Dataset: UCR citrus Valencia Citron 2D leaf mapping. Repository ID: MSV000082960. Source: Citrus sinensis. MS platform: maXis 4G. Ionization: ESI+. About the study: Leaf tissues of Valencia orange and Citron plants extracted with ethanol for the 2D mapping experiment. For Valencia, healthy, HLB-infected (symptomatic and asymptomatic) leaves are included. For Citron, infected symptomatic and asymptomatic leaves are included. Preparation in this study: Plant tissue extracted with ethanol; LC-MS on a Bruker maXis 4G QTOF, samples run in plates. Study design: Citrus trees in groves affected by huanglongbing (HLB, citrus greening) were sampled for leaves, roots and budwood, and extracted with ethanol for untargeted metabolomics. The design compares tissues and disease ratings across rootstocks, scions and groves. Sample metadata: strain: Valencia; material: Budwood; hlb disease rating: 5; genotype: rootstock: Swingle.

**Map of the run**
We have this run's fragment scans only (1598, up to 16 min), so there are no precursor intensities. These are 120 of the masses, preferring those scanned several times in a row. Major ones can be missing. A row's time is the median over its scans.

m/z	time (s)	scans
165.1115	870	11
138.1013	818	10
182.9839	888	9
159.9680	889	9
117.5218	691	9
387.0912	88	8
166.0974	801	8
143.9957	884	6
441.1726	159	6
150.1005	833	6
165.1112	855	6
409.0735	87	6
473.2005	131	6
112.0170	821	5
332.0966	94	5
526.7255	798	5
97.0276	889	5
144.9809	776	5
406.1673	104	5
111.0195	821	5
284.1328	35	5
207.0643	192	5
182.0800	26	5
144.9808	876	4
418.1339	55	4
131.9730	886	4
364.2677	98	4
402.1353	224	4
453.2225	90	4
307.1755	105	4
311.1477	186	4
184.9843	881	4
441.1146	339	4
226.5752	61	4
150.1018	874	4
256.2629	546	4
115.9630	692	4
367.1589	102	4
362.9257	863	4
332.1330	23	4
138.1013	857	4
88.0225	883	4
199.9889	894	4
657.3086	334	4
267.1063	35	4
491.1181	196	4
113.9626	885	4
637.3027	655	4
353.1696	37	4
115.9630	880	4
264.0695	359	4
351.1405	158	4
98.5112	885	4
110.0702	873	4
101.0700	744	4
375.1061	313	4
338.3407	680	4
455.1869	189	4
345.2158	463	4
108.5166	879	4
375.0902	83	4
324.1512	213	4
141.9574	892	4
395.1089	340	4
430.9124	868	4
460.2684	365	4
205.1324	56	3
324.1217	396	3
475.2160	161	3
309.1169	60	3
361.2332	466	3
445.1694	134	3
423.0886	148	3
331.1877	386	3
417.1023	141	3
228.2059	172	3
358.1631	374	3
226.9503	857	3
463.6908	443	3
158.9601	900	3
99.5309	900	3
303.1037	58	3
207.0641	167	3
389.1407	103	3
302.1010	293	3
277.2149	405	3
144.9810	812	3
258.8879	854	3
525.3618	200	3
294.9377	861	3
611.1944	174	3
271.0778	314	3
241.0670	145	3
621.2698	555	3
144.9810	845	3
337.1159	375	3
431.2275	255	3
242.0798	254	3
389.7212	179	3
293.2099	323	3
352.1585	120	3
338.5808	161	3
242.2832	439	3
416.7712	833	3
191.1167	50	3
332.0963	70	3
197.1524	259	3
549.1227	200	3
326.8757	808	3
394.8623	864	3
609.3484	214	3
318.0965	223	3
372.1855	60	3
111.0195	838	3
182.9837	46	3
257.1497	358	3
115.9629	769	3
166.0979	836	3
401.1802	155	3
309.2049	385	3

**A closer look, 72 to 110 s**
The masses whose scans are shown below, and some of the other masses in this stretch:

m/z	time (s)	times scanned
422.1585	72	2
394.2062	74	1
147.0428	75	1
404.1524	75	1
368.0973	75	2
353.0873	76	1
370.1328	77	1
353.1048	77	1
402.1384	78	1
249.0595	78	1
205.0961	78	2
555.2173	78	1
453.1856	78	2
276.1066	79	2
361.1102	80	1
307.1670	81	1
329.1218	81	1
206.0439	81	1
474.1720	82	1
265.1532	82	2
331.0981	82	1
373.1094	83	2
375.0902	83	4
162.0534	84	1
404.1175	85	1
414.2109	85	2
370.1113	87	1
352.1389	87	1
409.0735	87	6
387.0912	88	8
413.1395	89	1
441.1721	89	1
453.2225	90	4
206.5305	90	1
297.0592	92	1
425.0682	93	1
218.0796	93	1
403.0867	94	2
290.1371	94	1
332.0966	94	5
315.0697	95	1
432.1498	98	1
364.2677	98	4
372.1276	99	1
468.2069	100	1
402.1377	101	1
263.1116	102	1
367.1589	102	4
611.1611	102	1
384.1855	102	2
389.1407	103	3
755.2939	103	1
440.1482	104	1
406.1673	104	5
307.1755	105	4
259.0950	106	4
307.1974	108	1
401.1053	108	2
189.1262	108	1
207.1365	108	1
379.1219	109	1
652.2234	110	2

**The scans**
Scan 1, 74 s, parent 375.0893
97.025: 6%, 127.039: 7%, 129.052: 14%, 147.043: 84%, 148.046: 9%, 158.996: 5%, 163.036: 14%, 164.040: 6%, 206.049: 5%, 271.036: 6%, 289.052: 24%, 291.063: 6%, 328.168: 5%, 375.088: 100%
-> Ion C13H20NaO11+, likely [M+Na]+ of C13H20O11; structure open. A better scan would help confirm this.
Candidates for C13H20O11 [M+Na]+, with the chance of each: CC(C)(OC1OC(COC(=O)CC(=O)O)C(O)C(O)C1O)C(=O)O (in silico) 0.12; not listed 0.88
Peaks: m/z 97.025 C3H6NaO2+; m/z 127.039 C6H7O3+; m/z 129.052 C4H10NaO3+; m/z 147.043 C9H7O2+; m/z 375.088 C13H20NaO11+ (precursor)

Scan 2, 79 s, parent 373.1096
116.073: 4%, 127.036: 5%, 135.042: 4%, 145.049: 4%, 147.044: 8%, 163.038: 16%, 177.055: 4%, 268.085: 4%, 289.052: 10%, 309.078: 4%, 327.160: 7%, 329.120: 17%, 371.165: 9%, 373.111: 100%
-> Precursor loses CO2 to 329.120. No confident formula. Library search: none.

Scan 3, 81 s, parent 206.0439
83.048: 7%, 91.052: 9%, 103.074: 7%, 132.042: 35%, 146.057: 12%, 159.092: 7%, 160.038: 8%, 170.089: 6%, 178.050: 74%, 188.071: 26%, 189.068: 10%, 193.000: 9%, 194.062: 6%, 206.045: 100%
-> Ion C10H8NO4+, likely [M+H]+ of C10H7NO4; structure open.
Candidates for C10H7NO4 [M+H]+, with the chance of each: xanthurenic acid, O=C(O)c1cc(O)c2cccc(O)c2n1 0.34; 6-hydroxykynurenic acid, O=C(O)c1cc(=O)c2cc(O)ccc2[nH]1 0.06; not listed 0.60
Peaks: m/z 91.052 C7H7+; m/z 132.042 C8H6NO+ loss of C2H2O3; m/z 160.038 C9H6NO2+ loss of CH2O2; m/z 178.050 C9H8NO3+ loss of CO; m/z 206.045 C10H8NO4+ (precursor)

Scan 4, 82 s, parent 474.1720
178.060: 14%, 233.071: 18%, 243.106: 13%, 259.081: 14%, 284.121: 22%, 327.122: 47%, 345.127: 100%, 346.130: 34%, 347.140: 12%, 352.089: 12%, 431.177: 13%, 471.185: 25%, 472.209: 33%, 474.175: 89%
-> [M+H]+ of C20H23N7O7; best candidate, uncertain: Folinic acid, Nc1nc(=O)c2c([nH]1)NCC(CNc1ccc(C(=O)NC(CCC(=O)O)C(=O)O)cc1)N2C=O. A better scan would help confirm this.
Candidates for C20H23N7O7 [M+H]+, with the chance of each: Folinic acid, Nc1nc(=O)c2c([nH]1)NCC(CNc1ccc(C(=O)NC(CCC(=O)O)C(=O)O)cc1)N2C=O 0.69; CN1C(=O)c2nc(N)nc(=O)n2CC1CNc1ccc(C(=O)NC(CCC(=O)O)C(=O)O)cc1 0.04; 10-Formyltetrahydrofolate, Nc1nc2c(c(=O)[nH]1)NC(CN(C=O)c1ccc(C(=O)NC(CCC(=O)O)C(=O)O)cc1)CN2 0.03; not listed 0.24
Peaks: m/z 178.060 C8H8N3O2+; m/z 233.071 C15H9N2O+; m/z 243.106 C9H15N4O4+; m/z 345.127 C15H17N6O4+; m/z 474.175 C20H24N7O7+ (precursor)

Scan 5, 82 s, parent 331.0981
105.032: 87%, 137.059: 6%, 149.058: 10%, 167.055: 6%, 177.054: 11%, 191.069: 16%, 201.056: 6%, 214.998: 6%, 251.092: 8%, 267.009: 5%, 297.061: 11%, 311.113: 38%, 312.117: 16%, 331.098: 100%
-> Ion C12H20NaO9+, likely [M+Na]+ of C12H20O9; structure open. This ion alone may not settle the call.
Peaks: m/z 105.032 C7H5O+; m/z 137.059 C8H9O2+; m/z 149.058 C9H9O2+; m/z 167.055 C5H11O6+; m/z 177.054 C10H9O3+; m/z 191.069 C11H11O3+; m/z 331.098 C12H20NaO9+ (precursor)

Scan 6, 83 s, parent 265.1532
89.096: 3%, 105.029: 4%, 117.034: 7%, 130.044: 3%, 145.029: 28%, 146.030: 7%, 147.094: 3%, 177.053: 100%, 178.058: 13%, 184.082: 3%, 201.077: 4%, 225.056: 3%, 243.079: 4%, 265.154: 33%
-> [M+H]+ of C14H20N2O3, probably Feruloylputrescine, COc1cc(C=CC(=O)NCCCCN)ccc1O.
Candidates for C14H20N2O3 [M+H]+, with the chance of each: Feruloylputrescine, COc1cc(C=CC(=O)NCCCCN)ccc1O 0.89; not listed 0.11
Peaks: m/z 117.034 C8H5O+; m/z 145.029 C9H5O2+; m/z 177.053 C10H9O3+ feruloyl acylium; m/z 265.154 C14H21N2O3+ (precursor)

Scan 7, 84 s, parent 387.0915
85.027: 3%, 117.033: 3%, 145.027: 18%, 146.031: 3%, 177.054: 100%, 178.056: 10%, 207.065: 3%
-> [M+H]+ of C16H18O11; best candidate, uncertain: O-Feruloylgalactaric acid, COc1cc(C=CC(=O)OC(C(=O)O)C(O)C(O)C(O)C(=O)O)ccc1O.
Candidates for C16H18O11 [M+H]+, with the chance of each: O-Feruloylgalactaric acid, COc1cc(C=CC(=O)OC(C(=O)O)C(O)C(O)C(O)C(=O)O)ccc1O 0.50; not listed 0.50
Peaks: m/z 145.027 C9H5O2+; m/z 177.054 C10H9O3+

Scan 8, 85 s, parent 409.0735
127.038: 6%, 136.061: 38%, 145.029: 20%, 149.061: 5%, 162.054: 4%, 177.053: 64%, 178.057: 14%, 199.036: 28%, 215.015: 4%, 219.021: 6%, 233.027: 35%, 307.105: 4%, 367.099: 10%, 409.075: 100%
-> Appears at about the same time as scan 7, and the two masses fit one molecule, C16H18O11, as [M+H]+ there and [M+Na]+ here. [M+Na]+ of C16H18O11, probably O-Feruloylgalactaric acid, COc1cc(C=CC(=O)OC(C(=O)O)C(O)C(O)C(O)C(=O)O)ccc1O.
Candidates for C16H18O11 [M+Na]+, with the chance of each: O-Feruloylgalactaric acid, COc1cc(C=CC(=O)OC(C(=O)O)C(O)C(O)C(O)C(=O)O)ccc1O 0.80; not listed 0.20
Peaks: m/z 127.038 C6H7O3+; m/z 145.029 C9H5O2+; m/z 409.075 C16H18NaO11+ (precursor)

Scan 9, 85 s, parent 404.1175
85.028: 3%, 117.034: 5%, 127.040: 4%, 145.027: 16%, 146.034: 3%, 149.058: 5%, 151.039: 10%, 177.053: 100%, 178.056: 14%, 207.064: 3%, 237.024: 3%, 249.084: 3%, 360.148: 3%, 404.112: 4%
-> Appears at about the same time as scan 8, and the two masses fit one molecule, C16H18O11, as [M+Na]+ there and [M+NH4]+ here. [M+NH4]+ of C16H18O11, probably O-Feruloylgalactaric acid, COc1cc(C=CC(=O)OC(C(=O)O)C(O)C(O)C(O)C(=O)O)ccc1O.
Candidates for C16H18O11 [M+NH4]+, with the chance of each: O-Feruloylgalactaric acid, COc1cc(C=CC(=O)OC(C(=O)O)C(O)C(O)C(O)C(=O)O)ccc1O 0.78; not listed 0.22
Peaks: m/z 117.034 C8H5O+; m/z 145.027 C9H5O2+; m/z 149.058 C9H9O2+ from *C=Cc1ccc(O)c(OC)c1; m/z 151.039 C8H7O3+; m/z 177.053 C10H9O3+ feruloyl acylium; m/z 404.112 C16H22NO11+ (precursor)

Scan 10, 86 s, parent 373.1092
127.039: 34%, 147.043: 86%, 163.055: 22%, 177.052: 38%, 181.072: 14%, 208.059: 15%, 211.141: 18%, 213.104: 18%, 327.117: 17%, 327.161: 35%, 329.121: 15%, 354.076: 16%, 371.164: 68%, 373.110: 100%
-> Tentative composition C14H22NaO10+. A better scan would help confirm this.
Peaks: m/z 127.039 C6H7O3+; m/z 147.043 C9H7O2+; m/z 329.121 C13H22NaO8+ loss of CO2; m/z 373.110 C14H22NaO10+ (precursor)

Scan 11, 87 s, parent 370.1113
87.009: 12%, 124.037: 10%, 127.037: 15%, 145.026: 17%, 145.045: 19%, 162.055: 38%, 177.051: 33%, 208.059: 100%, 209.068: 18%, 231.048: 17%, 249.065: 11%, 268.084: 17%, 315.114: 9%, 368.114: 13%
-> Precursor loses C6H10O5 to 208.059. Fragments with one fitting formula: 87.009 C3H3O3+. No confident formula. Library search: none.

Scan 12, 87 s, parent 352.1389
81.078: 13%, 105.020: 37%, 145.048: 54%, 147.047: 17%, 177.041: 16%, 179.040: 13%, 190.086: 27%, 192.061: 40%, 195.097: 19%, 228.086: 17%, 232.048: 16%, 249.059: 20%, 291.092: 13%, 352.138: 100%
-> Ion C17H22NO7+, likely [M+H]+ of C17H21NO7; structure open. A better scan would help confirm this.
Candidates for C17H21NO7 [M+H]+, with the chance of each: Cn1c(=O)cc(COC2OC(CO)C(O)C(O)C2O)c2ccccc21 (in silico) 0.10; Cn1c(COC2OC(CO)C(O)C(O)C2O)cc(=O)c2ccccc21 (in silico) 0.07; not listed 0.83
Peaks: m/z 145.048 C6H9O4+; m/z 190.086 C11H12NO2+; m/z 228.086 C10H14NO5+; m/z 352.138 C17H22NO7+ (precursor)

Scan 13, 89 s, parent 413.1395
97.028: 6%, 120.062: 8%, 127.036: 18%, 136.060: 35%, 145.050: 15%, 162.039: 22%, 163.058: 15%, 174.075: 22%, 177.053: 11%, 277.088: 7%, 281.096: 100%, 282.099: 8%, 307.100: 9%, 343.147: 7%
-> [M+H]+ of C15H20N6O8, probably N6-Threonylcarbamoyladenosine, CC(O)C(NC(=O)Nc1ncnc2c1ncn2C1OC(CO)C(O)C1O)C(=O)O. Class: Purine nucleosides.
Candidates for C15H20N6O8 [M+H]+, with the chance of each: N6-Threonylcarbamoyladenosine, CC(O)C(NC(=O)Nc1ncnc2c1ncn2C1OC(CO)C(O)C1O)C(=O)O 0.75; not listed 0.25
Peaks: m/z 97.028 C5H5O2+; m/z 163.058 C6H11O5+; m/z 177.053 C10H9O3+

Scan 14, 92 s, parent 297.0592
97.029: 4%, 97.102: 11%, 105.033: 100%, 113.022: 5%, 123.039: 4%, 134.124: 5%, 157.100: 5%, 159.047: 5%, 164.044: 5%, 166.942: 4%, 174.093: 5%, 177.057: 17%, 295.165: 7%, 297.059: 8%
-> Ion formula C13H13O8+; adduct and structure open. This ion alone may not settle the call.
Peaks: m/z 97.029 C5H5O2+; m/z 105.033 C7H5O+; m/z 113.022 C5H5O3+; m/z 297.059 C13H13O8+ (precursor)

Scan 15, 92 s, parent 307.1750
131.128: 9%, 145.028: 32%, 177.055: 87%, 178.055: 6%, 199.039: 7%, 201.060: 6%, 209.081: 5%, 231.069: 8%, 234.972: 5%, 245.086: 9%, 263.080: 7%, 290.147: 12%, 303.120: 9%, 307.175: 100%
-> Ion C15H23N4O3+, likely [M+H]+ of C15H22N4O3; structure open.
Candidates for C15H22N4O3 [M+H]+, with the chance of each: Feruloyl agmatine, COc1cc(C=CC(=O)NCCCCNC(=N)N)ccc1O 0.20; not listed 0.80
Peaks: m/z 131.128 C5H15N4+; m/z 145.028 C9H5O2+; m/z 177.055 C10H9O3+; m/z 209.081 C12H9N4+; m/z 290.147 C15H20N3O3+ loss of NH3; m/z 307.175 C15H23N4O3+ (precursor)

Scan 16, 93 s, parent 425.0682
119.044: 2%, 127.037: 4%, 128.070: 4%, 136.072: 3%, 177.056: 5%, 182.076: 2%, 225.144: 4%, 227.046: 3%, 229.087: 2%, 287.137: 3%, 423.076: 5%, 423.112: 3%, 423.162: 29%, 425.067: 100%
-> Ion formula C16H18NaO12+; adduct and structure open. This ion alone may not settle the call.

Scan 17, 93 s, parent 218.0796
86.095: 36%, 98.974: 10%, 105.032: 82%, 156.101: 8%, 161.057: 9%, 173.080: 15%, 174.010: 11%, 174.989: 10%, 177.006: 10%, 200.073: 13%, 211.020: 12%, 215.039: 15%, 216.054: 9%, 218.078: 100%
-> Ion formula C12H12NO3+; adduct and structure open. A better scan would help confirm this.

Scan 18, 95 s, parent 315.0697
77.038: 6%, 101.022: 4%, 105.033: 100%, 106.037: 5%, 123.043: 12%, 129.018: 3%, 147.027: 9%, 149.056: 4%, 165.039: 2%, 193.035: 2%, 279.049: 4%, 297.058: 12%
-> [M+H]+ of C13H14O9; best candidate, uncertain: 2-benzoyloxy-3,4,5-trihydroxyhexanedioic acid, O=C(OC(C(=O)O)C(O)C(O)C(O)C(=O)O)c1ccccc1.
Candidates for C13H14O9 [M+H]+, with the chance of each: 2-benzoyloxy-3,4,5-trihydroxyhexanedioic acid, O=C(OC(C(=O)O)C(O)C(O)C(O)C(=O)O)c1ccccc1 0.65; not listed 0.35
Peaks: m/z 77.038 C6H5+; m/z 101.022 C4H5O3+; m/z 105.033 C7H5O+; m/z 123.043 C7H7O2+; m/z 147.027 C5H7O5+; m/z 279.049 C13H11O7+ loss of 2 H2O; m/z 297.058 C13H13O8+ loss of H2O

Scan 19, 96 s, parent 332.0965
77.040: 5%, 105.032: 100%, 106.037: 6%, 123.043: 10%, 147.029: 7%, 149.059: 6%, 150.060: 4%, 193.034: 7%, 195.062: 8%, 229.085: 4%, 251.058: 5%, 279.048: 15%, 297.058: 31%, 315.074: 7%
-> Elutes with scan 18, and together they fit one molecule, C13H14O9, as [M+H]+ there and [M+NH4]+ here. That would make the ion C13H18NO9+.
Candidates for C13H14O9 [M+NH4]+, with the chance of each: 2-benzoyloxy-3,4,5-trihydroxyhexanedioic acid, O=C(OC(C(=O)O)C(O)C(O)C(O)C(=O)O)c1ccccc1 0.45; O=C(OC(C(O)C(=O)O)C(O)C(O)C(=O)O)c1ccccc1 (in silico) 0.04; not listed 0.51
Peaks: m/z 105.032 C7H5O+; m/z 123.043 C7H7O2+; m/z 147.029 C5H7O5+; m/z 149.059 C9H9O2+; m/z 193.034 C6H9O7+; m/z 279.048 C13H11O7+ loss of 2 H2O + NH3; m/z 297.058 C13H13O8+ loss of H2O + NH3

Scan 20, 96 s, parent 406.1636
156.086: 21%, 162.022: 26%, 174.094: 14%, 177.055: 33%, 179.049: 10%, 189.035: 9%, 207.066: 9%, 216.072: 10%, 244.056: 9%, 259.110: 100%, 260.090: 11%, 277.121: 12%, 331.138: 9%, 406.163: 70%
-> Tentative composition C24H24NO5+. A better scan would help confirm this.
Peaks: m/z 177.055 C10H9O3+; m/z 179.049 C13H7O+; m/z 244.056 C13H10NO4+; m/z 259.110 C19H15O+; m/z 260.090 C14H14NO4+; m/z 277.121 C19H17O2+; m/z 406.163 C24H24NO5+ (precursor)

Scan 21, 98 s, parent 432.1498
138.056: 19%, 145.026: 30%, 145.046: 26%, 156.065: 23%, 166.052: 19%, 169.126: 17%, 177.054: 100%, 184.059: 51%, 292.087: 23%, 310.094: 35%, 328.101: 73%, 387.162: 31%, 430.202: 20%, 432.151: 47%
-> Tentative composition C18H26NO11+. A better scan would help confirm this.
Peaks: m/z 145.026 C9H5O2+; m/z 156.065 C7H10NO3+; m/z 177.054 C10H9O3+; m/z 184.059 C8H10NO4+; m/z 292.087 C7H18NO11+; m/z 328.101 C14H18NO8+; m/z 432.151 C18H26NO11+ (precursor)

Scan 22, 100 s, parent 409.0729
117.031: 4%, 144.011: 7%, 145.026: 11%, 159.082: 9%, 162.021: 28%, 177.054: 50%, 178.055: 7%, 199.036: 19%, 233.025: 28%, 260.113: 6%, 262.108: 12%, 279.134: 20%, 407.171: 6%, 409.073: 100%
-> This mass peaks at the same time as that of scan 7, and together they fit one molecule, C16H18O11, as [M+H]+ there and [M+Na]+ here. [M+Na]+ of C16H18O11; best candidate, uncertain: O-Feruloylgalactaric acid, COc1cc(C=CC(=O)OC(C(=O)O)C(O)C(O)C(O)C(=O)O)ccc1O. Class: Organooxygen compounds.
Candidates for C16H18O11 [M+Na]+, with the chance of each: O-Feruloylgalactaric acid, COc1cc(C=CC(=O)OC(C(=O)O)C(O)C(O)C(O)C(=O)O)ccc1O 0.51; not listed 0.49
Peaks: m/z 177.054 C10H9O3+; m/z 233.025 C6H10NaO8+; m/z 409.073 C16H18NaO11+ (precursor)

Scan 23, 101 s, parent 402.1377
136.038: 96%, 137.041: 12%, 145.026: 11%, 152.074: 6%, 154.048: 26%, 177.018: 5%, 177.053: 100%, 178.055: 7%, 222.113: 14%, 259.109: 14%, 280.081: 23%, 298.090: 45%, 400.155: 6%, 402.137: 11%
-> Ion C17H24NO10+, likely [M+H]+ of C17H23NO10; structure open.
Candidates for C17H23NO10 [M+H]+, with the chance of each: CC(C)(OC1OC(COC(=O)c2cc(N)ccc2O)C(O)C(O)C1O)C(=O)O (in silico) 0.16; CC(CC(=O)O)OC1OC(COC(=O)c2cc(N)ccc2O)C(O)C(O)C1O (in silico) 0.03; not listed 0.81
Peaks: m/z 136.038 C7H6NO2+; m/z 145.026 C9H5O2+; m/z 154.048 C7H8NO3+; m/z 177.018 C9H5O4+; m/z 177.053 C10H9O3+; m/z 222.113 C12H16NO3+; m/z 280.081 C13H14NO6+; m/z 298.090 C13H16NO7+; m/z 402.137 C17H24NO10+ (precursor)

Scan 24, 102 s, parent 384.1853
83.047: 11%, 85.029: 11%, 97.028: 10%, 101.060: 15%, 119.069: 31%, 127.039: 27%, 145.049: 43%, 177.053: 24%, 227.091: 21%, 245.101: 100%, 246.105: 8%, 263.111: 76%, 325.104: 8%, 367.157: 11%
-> Ion C15H30NO10+, likely [M+NH4]+ of C15H26O10; structure open. Class: Saccharolipids.
Peaks: m/z 83.047 C5H7O+; m/z 97.028 C5H5O2+; m/z 101.060 C5H9O2+; m/z 119.069 C5H11O3+; m/z 127.039 C6H7O3+; m/z 145.049 C6H9O4+; m/z 177.053 C10H9O3+; m/z 263.111 C11H19O7+; m/z 367.157 C15H27O10+ loss of NH3

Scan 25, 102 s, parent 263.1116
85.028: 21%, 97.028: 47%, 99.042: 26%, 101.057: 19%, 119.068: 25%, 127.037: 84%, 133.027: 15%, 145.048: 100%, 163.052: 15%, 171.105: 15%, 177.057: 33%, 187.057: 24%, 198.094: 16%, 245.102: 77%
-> Tentative composition C11H19O7+.
Candidates for C11H18O7 [M+H]+, with the chance of each: CC(=O)OCC1(CO)OC2OC(C)(C)OC2C1O 0.14; CC(=O)OC1C(C(O)CO)OC2OC(C)(C)OC21 0.11; not listed 0.75
Peaks: m/z 85.028 C4H5O2+; m/z 97.028 C5H5O2+; m/z 99.042 C5H7O2+; m/z 119.068 C5H11O3+; m/z 127.037 C6H7O3+; m/z 133.027 C8H5O2+; m/z 145.048 C6H9O4+; m/z 187.057 C8H11O5+ loss of C3H8O2; m/z 245.102 C11H17O6+ loss of H2O

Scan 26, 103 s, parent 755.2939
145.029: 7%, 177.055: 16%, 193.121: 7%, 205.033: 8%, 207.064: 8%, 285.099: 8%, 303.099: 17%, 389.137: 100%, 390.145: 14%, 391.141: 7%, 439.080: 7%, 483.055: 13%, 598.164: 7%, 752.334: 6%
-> Appears at about the same time as scan 24, and together they fit one molecule, C15H26O10, as [M+NH4]+ there and [2M+Na]+ here. The ion is then C30H52NaO20+.
Peaks: m/z 145.029 C9H5O2+; m/z 193.121 C12H17O2+; m/z 205.033 C7H9O7+; m/z 207.064 C11H11O4+; m/z 483.055 C14H20NaO17+

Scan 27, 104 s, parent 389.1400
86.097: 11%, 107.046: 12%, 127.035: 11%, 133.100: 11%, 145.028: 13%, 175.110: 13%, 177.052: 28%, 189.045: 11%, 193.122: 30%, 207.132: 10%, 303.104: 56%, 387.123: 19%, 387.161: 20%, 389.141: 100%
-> Appears at about the same time as scan 24, and together they fit one molecule, C15H26O10, as [M+NH4]+ there and [M+Na]+ here. From this scan alone: Fragments with one fitting formula: 86.097 C5H12N+. No confident formula. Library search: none.

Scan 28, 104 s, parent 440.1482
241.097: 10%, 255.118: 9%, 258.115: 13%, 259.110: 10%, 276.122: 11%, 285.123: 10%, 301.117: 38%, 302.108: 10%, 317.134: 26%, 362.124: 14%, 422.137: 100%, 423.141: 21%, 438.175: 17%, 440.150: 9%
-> Precursor loses H2O to 422.137. Tentative formulas, best first: C19H26N3O7S+ 0.55; C21H27ClNO7+ 0.10. The first would be C19H25N3O7S as [M+H]+. Under C19H26N3O7S+: peaks explained: 422.137 C19H24N3O6S+, 259.110 C11H19N2O3S+, 258.115 C12H20NO3S+. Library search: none.

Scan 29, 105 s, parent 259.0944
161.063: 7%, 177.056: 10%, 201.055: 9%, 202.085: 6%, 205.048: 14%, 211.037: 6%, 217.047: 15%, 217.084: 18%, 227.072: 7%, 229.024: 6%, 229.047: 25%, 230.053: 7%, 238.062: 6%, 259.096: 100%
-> Precursor loses C2H2O to 217.084, C3H6 to 217.047. No confident formula. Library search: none.

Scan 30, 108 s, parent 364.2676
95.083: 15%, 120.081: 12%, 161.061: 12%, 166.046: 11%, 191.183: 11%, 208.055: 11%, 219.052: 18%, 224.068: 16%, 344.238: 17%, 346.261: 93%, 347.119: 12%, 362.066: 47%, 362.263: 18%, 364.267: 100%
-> Ion formula C18H38NO6+; adduct and structure open. A better scan would help confirm this.

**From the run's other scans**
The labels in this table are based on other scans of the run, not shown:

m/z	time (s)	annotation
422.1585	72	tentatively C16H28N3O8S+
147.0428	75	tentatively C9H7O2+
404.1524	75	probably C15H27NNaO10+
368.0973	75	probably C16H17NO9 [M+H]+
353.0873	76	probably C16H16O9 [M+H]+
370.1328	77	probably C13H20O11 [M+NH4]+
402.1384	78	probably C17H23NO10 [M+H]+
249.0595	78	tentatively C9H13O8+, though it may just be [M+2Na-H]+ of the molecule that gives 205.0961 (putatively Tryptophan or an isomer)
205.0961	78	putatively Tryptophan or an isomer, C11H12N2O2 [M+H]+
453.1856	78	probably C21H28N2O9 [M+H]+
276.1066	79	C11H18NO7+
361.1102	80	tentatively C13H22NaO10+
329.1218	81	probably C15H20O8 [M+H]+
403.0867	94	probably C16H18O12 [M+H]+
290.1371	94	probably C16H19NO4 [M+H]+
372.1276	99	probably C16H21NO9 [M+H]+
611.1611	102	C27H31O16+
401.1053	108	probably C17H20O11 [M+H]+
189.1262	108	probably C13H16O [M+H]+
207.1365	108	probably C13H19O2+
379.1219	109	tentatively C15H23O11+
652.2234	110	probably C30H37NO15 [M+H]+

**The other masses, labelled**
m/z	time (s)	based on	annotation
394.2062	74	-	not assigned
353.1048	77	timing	probably [M+H]+ of the molecule that gives 370.1328 (C13H20O11)
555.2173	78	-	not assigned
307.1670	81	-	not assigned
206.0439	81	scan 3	probably C10H7NO4 [M+H]+
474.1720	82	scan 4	tentatively Folinic acid, C20H23N7O7 [M+H]+
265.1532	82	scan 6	likely Feruloylputrescine, C14H20N2O3 [M+H]+
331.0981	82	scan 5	probably C12H20O9 [M+Na]+
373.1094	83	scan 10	tentatively C14H22NaO10+
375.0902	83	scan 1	probably C13H20O11 [M+Na]+
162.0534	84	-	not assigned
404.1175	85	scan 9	likely O-Feruloylgalactaric acid, C16H18O11 [M+NH4]+
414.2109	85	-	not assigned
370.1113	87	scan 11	not assigned
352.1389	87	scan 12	probably C17H21NO7 [M+H]+
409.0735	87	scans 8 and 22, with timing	probably [M+Na]+ of the molecule that gives 404.1175 (likely O-Feruloylgalactaric acid)
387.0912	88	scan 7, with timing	probably [M+H]+ of the molecule that gives 404.1175 (likely O-Feruloylgalactaric acid)
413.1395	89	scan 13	likely N6-Threonylcarbamoyladenosine, C15H20N6O8 [M+H]+
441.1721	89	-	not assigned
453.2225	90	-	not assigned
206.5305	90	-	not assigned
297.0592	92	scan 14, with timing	probably [M+H-H2O]+ of the molecule that gives 315.0697 (C13H14O9)
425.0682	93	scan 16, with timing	probably [M+Na]+ of the molecule that gives 403.0867 (C16H18O12)
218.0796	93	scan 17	probably C12H12NO3+
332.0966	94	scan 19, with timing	probably [M+NH4]+ of the molecule that gives 315.0697 (C13H14O9)
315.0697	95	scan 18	tentatively 2-benzoyloxy-3,4,5-trihydroxyhexanedioic acid, C13H14O9 [M+H]+
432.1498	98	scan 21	tentatively C18H26NO11+
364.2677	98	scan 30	probably C18H38NO6+
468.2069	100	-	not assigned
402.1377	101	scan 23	probably C17H23NO10 [M+H]+
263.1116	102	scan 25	tentatively C11H19O7+
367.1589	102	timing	probably [M+H]+ of the molecule that gives 384.1855 (C15H26O10)
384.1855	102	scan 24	probably C15H26O10 [M+NH4]+
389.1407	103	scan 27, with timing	probably [M+Na]+ of the molecule that gives 384.1855 (C15H26O10)
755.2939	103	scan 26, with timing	probably [2M+Na]+ of the molecule that gives 384.1855 (C15H26O10)
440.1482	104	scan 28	not assigned
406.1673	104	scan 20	tentatively C24H24NO5+
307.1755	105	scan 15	probably C15H22N4O3 [M+H]+
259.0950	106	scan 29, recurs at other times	not assigned (perhaps background, or a peak's tail)
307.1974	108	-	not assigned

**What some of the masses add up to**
- At 77 s, 2 masses probably come from one molecule, C13H20O11: 370.1328 [M+NH4]+ and 353.1048 [M+H]+.
- At 85 s, 3 masses probably come from one molecule, likely O-Feruloylgalactaric acid (C16H18O11): 404.1175 [M+NH4]+, 387.0912 [M+H]+ and 409.0735 [M+Na]+.
- At 94 s, 2 masses probably come from one molecule, C16H18O12: 403.0867 [M+H]+ and 425.0682 [M+Na]+.
- At 95 s, 3 masses probably come from one molecule, tentatively 2-benzoyloxy-3,4,5-trihydroxyhexanedioic acid (C13H14O9): 315.0697 [M+H]+, 332.0966 [M+NH4]+ and 297.0592 [M+H-H2O]+.
- At 102 s, 4 masses probably come from one molecule, C15H26O10: 384.1855 [M+NH4]+, 367.1589 [M+H]+, 389.1407 [M+Na]+ and 755.2939 [2M+Na]+.